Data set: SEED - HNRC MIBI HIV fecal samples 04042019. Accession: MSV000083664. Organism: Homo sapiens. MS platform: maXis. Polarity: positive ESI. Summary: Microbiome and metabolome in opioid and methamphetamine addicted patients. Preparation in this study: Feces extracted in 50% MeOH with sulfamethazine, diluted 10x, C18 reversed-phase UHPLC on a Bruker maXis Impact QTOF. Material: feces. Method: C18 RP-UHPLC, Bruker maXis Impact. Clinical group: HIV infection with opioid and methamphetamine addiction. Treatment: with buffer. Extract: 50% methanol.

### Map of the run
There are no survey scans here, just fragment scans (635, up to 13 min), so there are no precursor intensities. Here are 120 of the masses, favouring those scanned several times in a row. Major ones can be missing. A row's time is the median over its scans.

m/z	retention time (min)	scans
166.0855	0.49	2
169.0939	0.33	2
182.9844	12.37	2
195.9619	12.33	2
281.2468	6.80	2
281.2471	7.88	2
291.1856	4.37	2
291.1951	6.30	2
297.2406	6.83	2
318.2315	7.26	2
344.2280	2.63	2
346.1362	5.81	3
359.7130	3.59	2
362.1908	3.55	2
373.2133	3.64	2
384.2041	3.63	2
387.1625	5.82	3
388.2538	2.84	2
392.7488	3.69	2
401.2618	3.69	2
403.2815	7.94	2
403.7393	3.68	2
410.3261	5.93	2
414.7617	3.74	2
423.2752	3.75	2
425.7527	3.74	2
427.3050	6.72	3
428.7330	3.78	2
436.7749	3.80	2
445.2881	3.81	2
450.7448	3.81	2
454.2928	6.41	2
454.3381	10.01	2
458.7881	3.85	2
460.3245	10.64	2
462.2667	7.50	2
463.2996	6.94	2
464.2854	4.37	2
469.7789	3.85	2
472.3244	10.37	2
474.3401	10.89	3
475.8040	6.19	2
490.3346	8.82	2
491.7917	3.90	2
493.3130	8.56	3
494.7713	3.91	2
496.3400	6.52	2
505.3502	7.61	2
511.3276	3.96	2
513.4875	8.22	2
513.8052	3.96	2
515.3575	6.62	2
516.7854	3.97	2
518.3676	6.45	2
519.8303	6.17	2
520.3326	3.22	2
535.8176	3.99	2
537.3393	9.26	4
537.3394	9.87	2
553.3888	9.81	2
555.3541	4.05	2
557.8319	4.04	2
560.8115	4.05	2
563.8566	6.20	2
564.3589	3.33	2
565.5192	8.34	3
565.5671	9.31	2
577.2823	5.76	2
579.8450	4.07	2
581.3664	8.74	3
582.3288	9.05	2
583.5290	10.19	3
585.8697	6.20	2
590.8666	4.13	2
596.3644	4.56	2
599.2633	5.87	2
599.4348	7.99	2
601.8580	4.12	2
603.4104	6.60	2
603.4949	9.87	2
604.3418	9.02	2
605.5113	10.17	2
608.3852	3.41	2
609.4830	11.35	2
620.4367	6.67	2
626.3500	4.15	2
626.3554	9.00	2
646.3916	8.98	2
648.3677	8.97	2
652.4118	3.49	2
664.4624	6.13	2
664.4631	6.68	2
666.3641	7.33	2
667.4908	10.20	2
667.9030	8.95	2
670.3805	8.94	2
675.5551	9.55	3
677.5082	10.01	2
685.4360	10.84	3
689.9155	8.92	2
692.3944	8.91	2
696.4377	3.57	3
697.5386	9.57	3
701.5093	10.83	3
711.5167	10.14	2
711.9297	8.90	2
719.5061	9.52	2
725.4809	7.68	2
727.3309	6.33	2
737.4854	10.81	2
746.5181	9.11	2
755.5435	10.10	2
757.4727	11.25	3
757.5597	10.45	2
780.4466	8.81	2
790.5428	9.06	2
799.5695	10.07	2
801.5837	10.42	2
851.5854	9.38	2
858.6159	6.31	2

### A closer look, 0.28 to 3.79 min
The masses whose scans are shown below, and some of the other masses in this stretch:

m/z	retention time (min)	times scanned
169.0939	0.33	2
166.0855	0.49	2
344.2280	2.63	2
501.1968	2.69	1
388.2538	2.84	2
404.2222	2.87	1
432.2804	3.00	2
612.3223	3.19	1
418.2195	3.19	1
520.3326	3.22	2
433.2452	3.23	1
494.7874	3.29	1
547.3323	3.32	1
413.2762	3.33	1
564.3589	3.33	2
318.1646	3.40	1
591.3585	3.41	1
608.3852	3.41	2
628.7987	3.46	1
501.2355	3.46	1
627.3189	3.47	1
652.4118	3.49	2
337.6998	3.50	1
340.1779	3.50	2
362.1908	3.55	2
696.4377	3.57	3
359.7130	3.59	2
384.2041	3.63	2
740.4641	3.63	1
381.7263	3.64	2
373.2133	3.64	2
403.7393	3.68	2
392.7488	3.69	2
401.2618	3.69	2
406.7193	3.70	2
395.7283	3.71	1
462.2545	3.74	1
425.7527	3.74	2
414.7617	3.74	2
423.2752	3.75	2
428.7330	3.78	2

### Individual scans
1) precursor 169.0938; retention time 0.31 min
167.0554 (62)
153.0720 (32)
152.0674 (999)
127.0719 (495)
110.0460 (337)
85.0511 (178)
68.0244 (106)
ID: [M+H]+ of C4H8N8; best candidate, uncertain: 2-(4,6-diamino-1,3,5-triazin-2-yl)guanidine, NC(N)=Nc1nc(N)nc(N)n1.
Possible structures for C4H8N8 [M+H]+ (probability): 2-(4,6-diamino-1,3,5-triazin-2-yl)guanidine, NC(N)=Nc1nc(N)nc(N)n1 0.67; not listed 0.33

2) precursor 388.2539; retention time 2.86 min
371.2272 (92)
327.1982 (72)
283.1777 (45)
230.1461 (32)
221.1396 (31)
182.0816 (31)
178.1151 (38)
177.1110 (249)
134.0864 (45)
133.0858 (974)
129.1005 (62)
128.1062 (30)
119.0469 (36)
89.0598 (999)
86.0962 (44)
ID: [M+NH4]+ of C16H34O9, probably Octaethylene glycol, OCCOCCOCCOCCOCCOCCOCCOCCO. Likely class: Organooxygen compounds.
Possible structures for C16H34O9 [M+NH4]+ (probability): Octaethylene glycol, OCCOCCOCCOCCOCCOCCOCCOCCO 0.88; not listed 0.12
Annotated peaks: m/z 371.2272 C16H35O9+ (loss of NH3); m/z 177.1110 C8H17O4+; m/z 133.0858 C6H13O3+; m/z 89.0598 C4H9O2+

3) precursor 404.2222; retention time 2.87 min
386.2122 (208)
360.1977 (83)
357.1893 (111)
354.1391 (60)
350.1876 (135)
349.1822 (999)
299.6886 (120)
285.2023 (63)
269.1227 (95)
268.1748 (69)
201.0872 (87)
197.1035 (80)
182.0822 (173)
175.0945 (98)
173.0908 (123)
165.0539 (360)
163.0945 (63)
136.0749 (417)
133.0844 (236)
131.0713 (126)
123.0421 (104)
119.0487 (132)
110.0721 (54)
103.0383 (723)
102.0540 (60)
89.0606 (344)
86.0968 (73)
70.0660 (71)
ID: Precursor loses H2O to 386.2122. Fragments with one fitting formula: 173.0908 C7H13N2O3+, 103.0383 C4H7O3+, 102.0540 C4H8NO2+, 86.0968 C5H12N+.

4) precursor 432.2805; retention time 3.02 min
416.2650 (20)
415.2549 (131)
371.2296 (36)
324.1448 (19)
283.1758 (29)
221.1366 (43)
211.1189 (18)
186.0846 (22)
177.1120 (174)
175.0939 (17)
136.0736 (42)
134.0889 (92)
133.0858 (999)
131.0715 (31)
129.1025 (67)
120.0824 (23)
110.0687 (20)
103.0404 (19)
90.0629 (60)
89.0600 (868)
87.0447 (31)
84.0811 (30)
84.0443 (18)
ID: [M+NH4]+ of C18H38O10, probably Nonaethylene glycol, OCCOCCOCCOCCOCCOCCOCCOCCOCCO. Likely class: Organooxygen compounds.
Possible structures for C18H38O10 [M+NH4]+ (probability): Nonaethylene glycol, OCCOCCOCCOCCOCCOCCOCCOCCOCCO 0.87; not listed 0.13
Annotated peaks: m/z 221.1366 C10H21O5+; m/z 177.1120 C8H17O4+; m/z 133.0858 C6H13O3+; m/z 89.0600 C4H9O2+

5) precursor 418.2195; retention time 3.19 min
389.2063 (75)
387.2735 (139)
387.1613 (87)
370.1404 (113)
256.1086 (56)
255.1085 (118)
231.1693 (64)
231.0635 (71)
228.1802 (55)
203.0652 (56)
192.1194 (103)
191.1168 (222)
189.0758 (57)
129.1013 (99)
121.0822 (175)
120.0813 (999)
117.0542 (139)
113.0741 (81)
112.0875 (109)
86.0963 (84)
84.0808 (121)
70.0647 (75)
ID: Fragments with one fitting formula: 117.0542 C5H9O3+, 86.0963 C5H12N+, 84.0808 C5H10N+, 70.0647 C4H8N+.

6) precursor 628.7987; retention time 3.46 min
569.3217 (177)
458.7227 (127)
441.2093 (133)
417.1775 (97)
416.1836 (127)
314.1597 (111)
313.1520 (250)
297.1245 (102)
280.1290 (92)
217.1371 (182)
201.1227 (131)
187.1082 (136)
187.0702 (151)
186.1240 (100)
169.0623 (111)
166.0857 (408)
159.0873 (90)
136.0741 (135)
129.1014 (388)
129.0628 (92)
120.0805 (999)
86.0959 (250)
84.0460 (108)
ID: Fragments with one fitting formula: 120.0805 C8H10N+, 86.0959 C5H12N+. Often a marker: 120.0805 (phenylalanine immonium), 86.0959 (leucine or isoleucine immonium); isomers are possible.

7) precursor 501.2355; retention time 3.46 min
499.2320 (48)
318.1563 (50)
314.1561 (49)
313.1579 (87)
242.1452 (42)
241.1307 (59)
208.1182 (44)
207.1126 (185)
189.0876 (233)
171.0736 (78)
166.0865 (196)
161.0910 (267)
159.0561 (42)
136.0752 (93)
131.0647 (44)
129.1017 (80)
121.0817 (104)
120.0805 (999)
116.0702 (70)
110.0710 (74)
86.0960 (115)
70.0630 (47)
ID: Fragments with one fitting formula: 166.0865 C9H12NO2+, 161.0910 C6H13N2O3+, 136.0752 C8H10NO+, 120.0805 C8H10N+, 116.0702 C5H10NO2+, 110.0710 C5H8N3+, 86.0960 C5H12N+. Often a marker: 120.0805 (phenylalanine immonium); isomers are possible.

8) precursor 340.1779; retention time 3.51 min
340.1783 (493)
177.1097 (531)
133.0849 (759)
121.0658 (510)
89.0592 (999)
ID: Tentative composition C14H30NO6S+. A better scan would help confirm this.
Annotated peaks: m/z 340.1783 precursor; m/z 133.0849 C6H13O3+; m/z 89.0592 C4H9O2+

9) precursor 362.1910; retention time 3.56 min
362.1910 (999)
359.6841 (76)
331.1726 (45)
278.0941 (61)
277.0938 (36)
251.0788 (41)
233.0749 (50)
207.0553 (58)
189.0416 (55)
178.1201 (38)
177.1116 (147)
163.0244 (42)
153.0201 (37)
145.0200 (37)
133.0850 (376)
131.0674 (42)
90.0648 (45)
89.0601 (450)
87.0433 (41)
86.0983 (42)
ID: Fragments with one fitting formula: 89.0601 C4H9O2+, 87.0433 C4H7O2+. Often a marker: 89.0601 (polyethylene glycol unit); isomers are possible.

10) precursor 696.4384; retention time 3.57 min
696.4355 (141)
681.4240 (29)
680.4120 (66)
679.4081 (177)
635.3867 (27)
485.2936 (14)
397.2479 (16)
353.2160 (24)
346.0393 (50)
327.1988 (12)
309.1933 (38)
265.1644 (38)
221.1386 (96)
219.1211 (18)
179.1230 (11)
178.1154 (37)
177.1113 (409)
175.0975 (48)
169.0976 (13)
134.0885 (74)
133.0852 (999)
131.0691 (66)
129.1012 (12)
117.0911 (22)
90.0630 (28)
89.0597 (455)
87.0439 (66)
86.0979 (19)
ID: [M+NH4]+ of C30H62O16, probably HO-PEG15-OH, OCCOCCOCCOCCOCCOCCOCCOCCOCCOCCOCCOCCOCCOCCOCCO. Likely class: Organooxygen compounds.
Possible structures for C30H62O16 [M+NH4]+ (probability): HO-PEG15-OH, OCCOCCOCCOCCOCCOCCOCCOCCOCCOCCOCCOCCOCCOCCOCCO 0.75; not listed 0.25
Annotated peaks: m/z 696.4355 precursor; m/z 679.4081 C30H63O16+ (loss of NH3); m/z 221.1386 C10H21O5+; m/z 177.1113 C8H17O4+; m/z 133.0852 C6H13O3+; m/z 131.0691 C6H11O3+; m/z 89.0597 C4H9O2+; m/z 87.0439 C4H7O2+

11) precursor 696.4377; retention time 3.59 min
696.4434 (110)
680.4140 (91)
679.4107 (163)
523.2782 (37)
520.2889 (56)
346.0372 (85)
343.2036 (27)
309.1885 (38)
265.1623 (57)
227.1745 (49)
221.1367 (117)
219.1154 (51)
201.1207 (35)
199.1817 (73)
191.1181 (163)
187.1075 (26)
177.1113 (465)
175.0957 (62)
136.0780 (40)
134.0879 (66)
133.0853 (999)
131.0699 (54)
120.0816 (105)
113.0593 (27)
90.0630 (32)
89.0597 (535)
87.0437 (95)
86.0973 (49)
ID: [M+NH4]+ of C30H62O16, probably HO-PEG15-OH, OCCOCCOCCOCCOCCOCCOCCOCCOCCOCCOCCOCCOCCOCCOCCO. Likely class: Organooxygen compounds.
Possible structures for C30H62O16 [M+NH4]+ (probability): HO-PEG15-OH, OCCOCCOCCOCCOCCOCCOCCOCCOCCOCCOCCOCCOCCOCCOCCO 0.73; not listed 0.27
Annotated peaks: m/z 696.4434 precursor; m/z 679.4107 C30H63O16+ (loss of NH3); m/z 221.1367 C10H21O5+; m/z 219.1154 C17H15+; m/z 177.1113 C8H17O4+; m/z 175.0957 C8H15O4+; m/z 133.0853 C6H13O3+; m/z 131.0699 C6H11O3+; m/z 89.0597 C4H9O2+; m/z 87.0437 C4H7O2+

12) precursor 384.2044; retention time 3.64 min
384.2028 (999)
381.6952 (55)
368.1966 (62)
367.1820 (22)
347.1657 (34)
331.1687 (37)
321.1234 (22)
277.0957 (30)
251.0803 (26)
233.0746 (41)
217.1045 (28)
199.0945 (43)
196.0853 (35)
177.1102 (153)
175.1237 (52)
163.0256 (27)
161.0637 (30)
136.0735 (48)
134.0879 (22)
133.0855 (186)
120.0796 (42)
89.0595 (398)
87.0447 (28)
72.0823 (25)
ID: Fragments with one fitting formula: 133.0855 C6H13O3+, 120.0796 C8H10N+, 89.0595 C4H9O2+. Often a marker: 133.0855 (polyethylene glycol unit), 89.0595 (polyethylene glycol unit); isomers are possible.

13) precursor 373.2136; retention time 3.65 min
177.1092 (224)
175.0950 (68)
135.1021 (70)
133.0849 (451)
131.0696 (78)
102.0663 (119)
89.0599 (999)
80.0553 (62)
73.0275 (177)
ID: Probably not a sample metabolite as such: magnesium adduct ion, MgC17H35NO4S+.

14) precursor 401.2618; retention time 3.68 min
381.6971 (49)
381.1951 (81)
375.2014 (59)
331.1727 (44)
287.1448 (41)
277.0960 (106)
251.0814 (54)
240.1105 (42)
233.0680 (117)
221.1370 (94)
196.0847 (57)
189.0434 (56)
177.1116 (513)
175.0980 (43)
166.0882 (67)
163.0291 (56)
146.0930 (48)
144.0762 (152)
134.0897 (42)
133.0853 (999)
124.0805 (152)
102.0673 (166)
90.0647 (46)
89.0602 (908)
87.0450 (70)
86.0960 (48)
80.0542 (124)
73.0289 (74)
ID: Fragments with one fitting formula: 144.0762 C5H10N3O2+, 89.0602 C4H9O2+, 73.0289 C3H5O2+. Often a marker: 89.0602 (polyethylene glycol unit); isomers are possible.

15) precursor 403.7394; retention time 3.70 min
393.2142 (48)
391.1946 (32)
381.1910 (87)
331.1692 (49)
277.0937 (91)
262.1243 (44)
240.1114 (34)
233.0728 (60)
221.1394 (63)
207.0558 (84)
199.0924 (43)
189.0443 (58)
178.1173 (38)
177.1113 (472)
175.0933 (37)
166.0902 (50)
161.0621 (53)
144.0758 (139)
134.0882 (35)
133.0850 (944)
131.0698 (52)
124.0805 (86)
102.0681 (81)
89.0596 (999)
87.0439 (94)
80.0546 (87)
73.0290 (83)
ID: Fragments with one fitting formula: 144.0758 C5H10N3O2+, 131.0698 C6H11O3+, 89.0596 C4H9O2+, 87.0439 C4H7O2+. Often a marker: 89.0596 (polyethylene glycol unit); isomers are possible.

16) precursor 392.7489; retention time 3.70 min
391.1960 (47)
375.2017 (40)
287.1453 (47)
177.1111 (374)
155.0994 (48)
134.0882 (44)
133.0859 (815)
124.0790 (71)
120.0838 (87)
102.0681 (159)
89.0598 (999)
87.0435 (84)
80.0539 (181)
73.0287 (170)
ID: Fragments with one fitting formula: 133.0859 C6H13O3+, 89.0598 C4H9O2+, 87.0435 C4H7O2+, 73.0287 C3H5O2+. Often a marker: 133.0859 (polyethylene glycol unit), 89.0598 (polyethylene glycol unit); isomers are possible.

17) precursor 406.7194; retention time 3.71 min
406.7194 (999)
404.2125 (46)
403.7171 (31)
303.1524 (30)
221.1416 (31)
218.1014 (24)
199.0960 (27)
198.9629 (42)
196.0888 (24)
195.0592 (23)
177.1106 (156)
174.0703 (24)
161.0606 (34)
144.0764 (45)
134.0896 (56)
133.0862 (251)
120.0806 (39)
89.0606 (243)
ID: Fragments with one fitting formula: 144.0764 C5H10N3O2+, 133.0862 C6H13O3+, 120.0806 C8H10N+. Often a marker: 133.0862 (polyethylene glycol unit), 120.0806 (phenylalanine immonium); isomers are possible.

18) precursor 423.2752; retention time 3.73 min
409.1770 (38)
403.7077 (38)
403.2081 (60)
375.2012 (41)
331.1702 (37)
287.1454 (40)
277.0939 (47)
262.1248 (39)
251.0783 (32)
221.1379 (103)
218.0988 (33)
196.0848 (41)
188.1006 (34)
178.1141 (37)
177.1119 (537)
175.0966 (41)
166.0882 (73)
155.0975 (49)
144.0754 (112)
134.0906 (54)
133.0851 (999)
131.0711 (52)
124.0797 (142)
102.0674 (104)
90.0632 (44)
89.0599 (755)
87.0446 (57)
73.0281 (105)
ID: Formula candidates: C24H39O6+ 0.21. Fragments with one fitting formula: 89.0599 C4H9O2+, 87.0446 C4H7O2+, 73.0281 C3H5O2+. Often a marker: 89.0599 (polyethylene glycol unit); isomers are possible.

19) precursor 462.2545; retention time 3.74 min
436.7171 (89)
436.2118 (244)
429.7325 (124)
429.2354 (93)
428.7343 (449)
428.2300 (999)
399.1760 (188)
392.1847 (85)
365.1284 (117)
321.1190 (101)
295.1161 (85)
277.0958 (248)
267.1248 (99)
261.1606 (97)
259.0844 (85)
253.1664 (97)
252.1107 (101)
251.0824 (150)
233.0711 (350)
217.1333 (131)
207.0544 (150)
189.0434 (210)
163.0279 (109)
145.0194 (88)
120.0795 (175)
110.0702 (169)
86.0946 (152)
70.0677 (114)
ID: Fragments with one fitting formula: 110.0702 C5H8N3+. Often a marker: 110.0702 (histidine immonium); isomers are possible.

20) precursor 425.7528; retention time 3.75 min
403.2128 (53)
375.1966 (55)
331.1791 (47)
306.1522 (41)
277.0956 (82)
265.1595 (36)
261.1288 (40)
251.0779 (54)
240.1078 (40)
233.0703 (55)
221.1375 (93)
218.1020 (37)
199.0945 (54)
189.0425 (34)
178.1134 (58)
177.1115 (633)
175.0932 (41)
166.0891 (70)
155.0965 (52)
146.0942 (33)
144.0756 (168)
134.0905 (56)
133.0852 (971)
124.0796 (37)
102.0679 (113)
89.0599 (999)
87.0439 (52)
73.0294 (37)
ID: Fragments with one fitting formula: 144.0756 C5H10N3O2+, 89.0599 C4H9O2+, 87.0439 C4H7O2+. Often a marker: 89.0599 (polyethylene glycol unit); isomers are possible.

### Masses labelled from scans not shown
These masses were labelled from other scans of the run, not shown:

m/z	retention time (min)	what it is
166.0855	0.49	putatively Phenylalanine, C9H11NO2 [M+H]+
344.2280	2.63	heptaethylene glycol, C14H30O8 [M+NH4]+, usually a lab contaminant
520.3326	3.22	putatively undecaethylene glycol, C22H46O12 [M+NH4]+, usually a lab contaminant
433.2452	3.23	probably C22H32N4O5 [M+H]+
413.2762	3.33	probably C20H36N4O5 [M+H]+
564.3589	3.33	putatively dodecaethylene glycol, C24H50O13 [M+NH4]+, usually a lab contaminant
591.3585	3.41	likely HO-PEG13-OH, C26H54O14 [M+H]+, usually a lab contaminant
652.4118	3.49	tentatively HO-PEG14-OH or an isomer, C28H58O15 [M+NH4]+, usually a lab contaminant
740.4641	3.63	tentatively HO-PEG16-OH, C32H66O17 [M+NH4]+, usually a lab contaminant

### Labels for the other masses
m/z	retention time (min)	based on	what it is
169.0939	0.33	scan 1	tentatively 2-(4,6-diamino-1,3,5-triazin-2-yl)guanidine, C4H8N8 [M+H]+
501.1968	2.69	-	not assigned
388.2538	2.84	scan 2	likely Octaethylene glycol, C16H34O9 [M+NH4]+, usually a lab contaminant
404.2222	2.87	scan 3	not assigned
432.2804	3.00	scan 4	likely Nonaethylene glycol, C18H38O10 [M+NH4]+, usually a lab contaminant
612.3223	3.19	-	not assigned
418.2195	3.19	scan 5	not assigned
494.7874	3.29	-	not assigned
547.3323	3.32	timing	probably [M+H]+ of the molecule that gives 564.3589 (putatively dodecaethylene glycol), usually a lab contaminant
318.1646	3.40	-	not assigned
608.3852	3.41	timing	probably [M+NH4]+ of the molecule that gives 591.3585 (likely HO-PEG13-OH), usually a lab contaminant
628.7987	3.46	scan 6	not assigned
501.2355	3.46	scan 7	not assigned
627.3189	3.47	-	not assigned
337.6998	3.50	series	likely an ethoxylated polymer, one of a series 44.026 Da apart in neutral mass
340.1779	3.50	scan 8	tentatively C14H30NO6S+
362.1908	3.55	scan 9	not assigned
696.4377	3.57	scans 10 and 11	likely HO-PEG15-OH, C30H62O16 [M+NH4]+, usually a lab contaminant
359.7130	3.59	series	likely an ethoxylated polymer, one of a series 44.026 Da apart in neutral mass
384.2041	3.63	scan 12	not assigned
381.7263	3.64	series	likely an ethoxylated polymer, one of a series 44.026 Da apart in neutral mass
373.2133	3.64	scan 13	probably a magnesium adduct ion
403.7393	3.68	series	likely an ethoxylated polymer, one of a series 44.026 Da apart in neutral mass
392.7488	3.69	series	likely an ethoxylated polymer, one of a series 44.026 Da apart in neutral mass
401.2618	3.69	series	likely an ethoxylated polymer, one of a series 44.026 Da apart in neutral mass
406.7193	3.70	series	likely an ethoxylated polymer, one of a series 44.026 Da apart in neutral mass
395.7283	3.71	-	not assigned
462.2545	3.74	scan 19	not assigned
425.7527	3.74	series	likely an ethoxylated polymer, one of a series 44.026 Da apart in neutral mass
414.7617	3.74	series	likely an ethoxylated polymer, one of a series 44.026 Da apart in neutral mass
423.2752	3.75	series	likely an ethoxylated polymer, one of a series 44.026 Da apart in neutral mass
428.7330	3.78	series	likely an ethoxylated polymer, one of a series 44.026 Da apart in neutral mass

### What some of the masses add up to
- At 3.33 min, 2 masses probably come from one molecule, putatively dodecaethylene glycol (C24H50O13), usually a lab contaminant: 564.3589 [M+NH4]+ and 547.3323 [M+H]+.
- At 3.41 min, 2 masses probably come from one molecule, likely HO-PEG13-OH (C26H54O14), usually a lab contaminant: 591.3585 [M+H]+ and 608.3852 [M+NH4]+.